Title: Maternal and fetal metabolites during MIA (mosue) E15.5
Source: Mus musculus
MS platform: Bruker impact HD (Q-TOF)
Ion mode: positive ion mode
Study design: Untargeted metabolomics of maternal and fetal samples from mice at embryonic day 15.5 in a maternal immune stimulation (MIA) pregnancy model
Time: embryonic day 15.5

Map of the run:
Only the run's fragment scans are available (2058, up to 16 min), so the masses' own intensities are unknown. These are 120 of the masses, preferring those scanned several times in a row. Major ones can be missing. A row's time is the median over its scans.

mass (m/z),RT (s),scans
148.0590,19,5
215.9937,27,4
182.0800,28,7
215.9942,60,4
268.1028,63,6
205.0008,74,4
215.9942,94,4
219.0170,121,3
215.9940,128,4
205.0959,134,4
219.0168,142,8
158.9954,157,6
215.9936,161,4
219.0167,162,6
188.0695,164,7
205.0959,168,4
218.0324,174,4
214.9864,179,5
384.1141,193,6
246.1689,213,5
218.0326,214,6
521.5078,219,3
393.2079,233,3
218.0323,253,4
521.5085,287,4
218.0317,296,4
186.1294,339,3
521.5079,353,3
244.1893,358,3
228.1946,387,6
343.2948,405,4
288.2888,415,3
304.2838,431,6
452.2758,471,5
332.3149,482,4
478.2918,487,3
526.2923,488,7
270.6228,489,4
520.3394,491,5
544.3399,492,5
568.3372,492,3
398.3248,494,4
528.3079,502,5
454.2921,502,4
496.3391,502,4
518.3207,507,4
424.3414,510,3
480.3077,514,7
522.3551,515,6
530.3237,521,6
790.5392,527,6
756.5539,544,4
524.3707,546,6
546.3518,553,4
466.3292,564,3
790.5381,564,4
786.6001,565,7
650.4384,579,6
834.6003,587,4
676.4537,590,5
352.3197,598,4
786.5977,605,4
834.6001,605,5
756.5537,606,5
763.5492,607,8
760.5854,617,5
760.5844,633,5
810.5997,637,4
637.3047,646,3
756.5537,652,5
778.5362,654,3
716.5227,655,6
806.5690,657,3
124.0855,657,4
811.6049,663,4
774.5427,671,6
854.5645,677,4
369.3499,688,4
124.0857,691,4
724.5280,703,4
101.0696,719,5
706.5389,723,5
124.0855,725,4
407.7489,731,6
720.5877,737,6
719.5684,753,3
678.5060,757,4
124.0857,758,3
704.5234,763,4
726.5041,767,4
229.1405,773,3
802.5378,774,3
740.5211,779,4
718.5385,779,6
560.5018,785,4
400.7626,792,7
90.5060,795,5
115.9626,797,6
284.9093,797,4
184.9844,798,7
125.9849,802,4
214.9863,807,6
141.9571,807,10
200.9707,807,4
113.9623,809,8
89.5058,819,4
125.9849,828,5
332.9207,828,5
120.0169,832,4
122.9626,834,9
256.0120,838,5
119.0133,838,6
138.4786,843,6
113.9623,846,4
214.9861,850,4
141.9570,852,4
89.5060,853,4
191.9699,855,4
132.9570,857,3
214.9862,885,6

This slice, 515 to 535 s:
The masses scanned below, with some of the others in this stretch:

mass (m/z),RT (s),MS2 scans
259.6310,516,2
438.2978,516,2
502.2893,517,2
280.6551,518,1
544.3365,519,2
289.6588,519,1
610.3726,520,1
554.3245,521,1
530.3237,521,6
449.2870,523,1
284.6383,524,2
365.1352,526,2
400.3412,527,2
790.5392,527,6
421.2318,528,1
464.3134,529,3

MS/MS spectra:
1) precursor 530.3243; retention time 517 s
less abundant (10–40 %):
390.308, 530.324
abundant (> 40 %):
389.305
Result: Lipid: LPE 22:4 (C27H48NO7P, [M+H]+).
Fragment ions:
530.324 = precursor
389.305 = C25H41O3+ (loss of C2H8NO4P)

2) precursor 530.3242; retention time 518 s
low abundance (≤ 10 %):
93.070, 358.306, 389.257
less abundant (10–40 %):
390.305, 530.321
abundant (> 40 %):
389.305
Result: Fragments are those of a lysophosphatidylethanolamine. Mass fits LPE 22:4, C27H48NO7P, as [M+H]+.
Fragment ions:
389.305 = C25H41O3+ (loss of C2H8NO4P)
93.070 = C7H9+

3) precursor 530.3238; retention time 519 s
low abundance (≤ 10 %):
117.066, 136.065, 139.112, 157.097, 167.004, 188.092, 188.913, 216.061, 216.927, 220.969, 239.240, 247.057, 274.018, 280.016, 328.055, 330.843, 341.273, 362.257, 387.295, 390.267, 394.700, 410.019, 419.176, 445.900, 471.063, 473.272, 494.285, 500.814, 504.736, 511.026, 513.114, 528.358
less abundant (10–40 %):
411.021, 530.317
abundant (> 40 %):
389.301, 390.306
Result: lysophosphatidylethanolamine; LPE 22:4; C27H48NO7P; [M+H]+.
Fragment ions:
530.317 = precursor
389.301 = C25H41O3+ (loss of C2H8NO4P)
216.061 = C5H15NO6P+
188.092 = C8H14NO4+
139.112 = C9H15O+

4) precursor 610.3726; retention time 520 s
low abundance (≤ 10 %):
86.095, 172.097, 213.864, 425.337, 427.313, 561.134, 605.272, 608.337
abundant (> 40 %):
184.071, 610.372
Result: The ion is C29H57NO10P+.

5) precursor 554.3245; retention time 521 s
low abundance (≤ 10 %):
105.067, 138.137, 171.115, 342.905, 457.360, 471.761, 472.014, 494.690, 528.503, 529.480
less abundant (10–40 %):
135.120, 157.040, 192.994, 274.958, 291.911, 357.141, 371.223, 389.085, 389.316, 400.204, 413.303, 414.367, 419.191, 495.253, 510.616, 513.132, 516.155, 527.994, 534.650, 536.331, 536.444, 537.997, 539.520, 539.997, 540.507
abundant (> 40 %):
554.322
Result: Level 3: LPE 24:6 | C29H48NO7P | [M+H]+.
Fragment ions:
554.322 = precursor
413.303 = C27H41O3+ (loss of C2H8NO4P)

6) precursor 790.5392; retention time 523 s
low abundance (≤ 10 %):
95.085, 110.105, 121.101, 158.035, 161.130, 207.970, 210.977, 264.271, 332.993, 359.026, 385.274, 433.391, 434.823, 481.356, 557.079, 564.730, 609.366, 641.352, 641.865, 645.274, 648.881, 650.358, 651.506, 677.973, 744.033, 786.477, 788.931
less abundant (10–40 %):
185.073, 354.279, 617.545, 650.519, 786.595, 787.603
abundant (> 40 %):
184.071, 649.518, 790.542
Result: The ion is C45H77NO8P+. Class: Glycerophospholipids.
Fragment ions:
790.542 = precursor
651.506 = C39H72O5P+ (loss of C6H5NO3)
649.518 = C43H69O4+ (loss of C2H8NO4P)
617.545 = C40H73O4+ (loss of C5H4NO4P)
385.274 = C25H37O3+
354.279 = C24H36NO+
184.071 = C5H15NO4P+
121.101 = C9H13+
95.085 = C7H11+

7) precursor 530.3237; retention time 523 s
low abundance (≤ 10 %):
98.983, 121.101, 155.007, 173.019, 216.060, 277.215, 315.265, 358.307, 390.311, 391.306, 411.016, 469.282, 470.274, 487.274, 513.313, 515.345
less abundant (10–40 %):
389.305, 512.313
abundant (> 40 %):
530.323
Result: Fragments are those of a lysophosphatidylethanolamine. Mass fits LPE 22:4, C27H48NO7P, as [M+H]+.
Fragment ions:
530.323 = precursor
512.313 = C27H47NO6P+ (loss of H2O)
389.305 = C25H41O3+ (loss of C2H8NO4P)
315.265 = C22H35O+
277.215 = C18H29O2+
173.019 = C3H10O6P+
121.101 = C9H13+
98.983 = H4O4P+

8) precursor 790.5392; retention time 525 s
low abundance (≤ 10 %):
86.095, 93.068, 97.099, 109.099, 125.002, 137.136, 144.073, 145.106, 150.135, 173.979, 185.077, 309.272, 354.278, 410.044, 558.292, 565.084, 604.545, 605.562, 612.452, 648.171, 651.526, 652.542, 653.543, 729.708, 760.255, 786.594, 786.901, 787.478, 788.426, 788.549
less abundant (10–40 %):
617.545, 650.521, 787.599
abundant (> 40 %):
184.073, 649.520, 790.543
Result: The ion is C45H77NO8P+. Class: Glycerophospholipids.
Fragment ions:
790.543 = precursor
649.520 = C43H69O4+ (loss of C2H8NO4P)
617.545 = C40H73O4+ (loss of C5H4NO4P)
612.452 = C38H63NO3P+ (loss of C7H14O5)
605.562 = C43H73O+ (loss of C2H4NO7P)
354.278 = C24H36NO+
184.073 = C5H15NO4P+
173.979 = CH5NO7P+
86.095 = C5H12N+

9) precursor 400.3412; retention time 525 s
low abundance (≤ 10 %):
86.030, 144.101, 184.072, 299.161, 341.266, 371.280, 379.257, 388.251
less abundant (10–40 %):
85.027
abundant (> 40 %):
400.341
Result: Fragments are those of a acylcarnitine. Mass fits CAR 16:0, C23H45NO4, as [M+H]+. Branching and the place of the chain on the backbone are not determined.
Fragment ions:
400.341 = precursor
341.266 = C20H37O4+ (loss of C3H9N)
144.101 = C7H14NO2+

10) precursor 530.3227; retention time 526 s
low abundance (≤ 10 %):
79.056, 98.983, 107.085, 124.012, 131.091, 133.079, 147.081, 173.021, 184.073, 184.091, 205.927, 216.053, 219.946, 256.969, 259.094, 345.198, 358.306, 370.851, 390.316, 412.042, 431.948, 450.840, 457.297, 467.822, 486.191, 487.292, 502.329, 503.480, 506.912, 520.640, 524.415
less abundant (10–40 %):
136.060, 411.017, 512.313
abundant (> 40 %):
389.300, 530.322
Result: Ion formula probably C27H49NO7P+.

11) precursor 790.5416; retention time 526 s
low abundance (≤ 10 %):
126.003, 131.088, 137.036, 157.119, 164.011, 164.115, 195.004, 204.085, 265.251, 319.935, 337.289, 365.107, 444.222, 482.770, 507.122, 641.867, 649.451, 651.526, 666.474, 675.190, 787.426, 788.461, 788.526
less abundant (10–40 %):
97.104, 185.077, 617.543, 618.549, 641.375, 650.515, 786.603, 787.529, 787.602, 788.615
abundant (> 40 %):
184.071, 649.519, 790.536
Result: The ion is C45H77NO8P+. Class: Glycerophospholipids. This scan alone may not settle the call.
Fragment ions:
790.536 = precursor
649.519 = C43H69O4+ (loss of C2H8NO4P)
337.289 = C25H37+
265.251 = C18H33O+
204.085 = C8H14NO5+
195.004 = C5H8O6P+
164.011 = C4H7NO4P+
137.036 = C4H10O3P+

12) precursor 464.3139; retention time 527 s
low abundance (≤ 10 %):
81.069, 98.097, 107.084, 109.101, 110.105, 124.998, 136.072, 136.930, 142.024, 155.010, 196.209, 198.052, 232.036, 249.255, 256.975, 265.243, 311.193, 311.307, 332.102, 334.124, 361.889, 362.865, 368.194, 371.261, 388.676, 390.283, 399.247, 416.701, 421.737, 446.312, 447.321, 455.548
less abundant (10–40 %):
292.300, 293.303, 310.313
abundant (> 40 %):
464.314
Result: A weak lead: LPE O-18:2, C23H46NO6P, [M+H]+.

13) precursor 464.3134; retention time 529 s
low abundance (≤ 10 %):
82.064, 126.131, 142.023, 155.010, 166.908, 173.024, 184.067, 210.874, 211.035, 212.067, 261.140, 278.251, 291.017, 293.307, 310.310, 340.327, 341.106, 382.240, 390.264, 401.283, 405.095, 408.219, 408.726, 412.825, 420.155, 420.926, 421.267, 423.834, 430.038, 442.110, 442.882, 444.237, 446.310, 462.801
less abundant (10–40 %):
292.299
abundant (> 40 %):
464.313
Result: A weak lead: LPE O-18:2, C23H46NO6P, [M+H]+.
Fragment ions:
464.313 = precursor
421.267 = C21H42O6P+ (loss of C2H5N)
310.310 = C20H40NO+ (loss of C3H7O5P)
292.299 = C20H38N+ (loss of C3H9O6P)
212.067 = C6H15NO5P+
211.035 = C6H12O6P+
155.010 = C3H8O5P+
82.064 = C5H8N+

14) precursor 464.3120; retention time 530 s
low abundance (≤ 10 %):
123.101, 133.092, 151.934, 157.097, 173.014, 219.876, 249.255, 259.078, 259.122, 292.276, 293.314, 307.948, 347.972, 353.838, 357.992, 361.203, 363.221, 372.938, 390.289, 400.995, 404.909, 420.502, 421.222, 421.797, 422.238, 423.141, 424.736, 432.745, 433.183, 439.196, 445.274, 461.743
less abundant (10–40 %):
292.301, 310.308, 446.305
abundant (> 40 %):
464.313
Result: The ion is C23H47NO6P+. This scan alone may not settle the call.

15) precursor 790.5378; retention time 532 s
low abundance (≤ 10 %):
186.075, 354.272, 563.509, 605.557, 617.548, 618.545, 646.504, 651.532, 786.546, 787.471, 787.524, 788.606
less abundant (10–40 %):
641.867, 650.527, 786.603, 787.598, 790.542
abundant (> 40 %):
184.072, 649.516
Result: The ion is C45H77NO8P+. Class: Glycerophospholipids.
Fragment ions:
790.542 = precursor
650.527 = C39H73NO4P+ (loss of C6H4O4)
649.516 = C43H69O4+ (loss of C2H8NO4P)
618.545 = C39H72NO4+ (loss of C6H5O4P)
617.548 = C40H73O4+ (loss of C5H4NO4P)
184.072 = C5H15NO4P+

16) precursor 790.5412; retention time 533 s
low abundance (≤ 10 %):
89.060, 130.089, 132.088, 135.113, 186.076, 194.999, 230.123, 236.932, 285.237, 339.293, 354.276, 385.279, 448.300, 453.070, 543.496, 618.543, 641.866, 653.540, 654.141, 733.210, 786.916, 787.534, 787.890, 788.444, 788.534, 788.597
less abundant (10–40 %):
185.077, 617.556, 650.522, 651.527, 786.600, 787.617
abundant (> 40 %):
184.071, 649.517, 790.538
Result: Ion formula probably C45H77NO8P+.

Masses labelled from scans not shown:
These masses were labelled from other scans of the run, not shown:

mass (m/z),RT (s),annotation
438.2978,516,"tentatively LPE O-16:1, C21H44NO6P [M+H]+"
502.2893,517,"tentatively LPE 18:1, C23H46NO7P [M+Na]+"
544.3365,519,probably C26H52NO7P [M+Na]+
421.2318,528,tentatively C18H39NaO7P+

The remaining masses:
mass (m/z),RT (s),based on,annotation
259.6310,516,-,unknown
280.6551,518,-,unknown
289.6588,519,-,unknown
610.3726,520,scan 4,probably C29H57NO10P+
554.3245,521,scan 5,"LPE 24:6, C29H48NO7P [M+H]+"
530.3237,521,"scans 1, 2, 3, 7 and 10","LPE 22:4, C27H48NO7P [M+H]+"
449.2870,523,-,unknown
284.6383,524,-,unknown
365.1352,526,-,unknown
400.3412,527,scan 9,"CAR 16:0, C23H45NO4 [M+H]+"
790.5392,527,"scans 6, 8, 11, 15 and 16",C45H77NO8P+
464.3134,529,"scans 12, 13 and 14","tentatively LPE O-18:2, C23H46NO6P [M+H]+"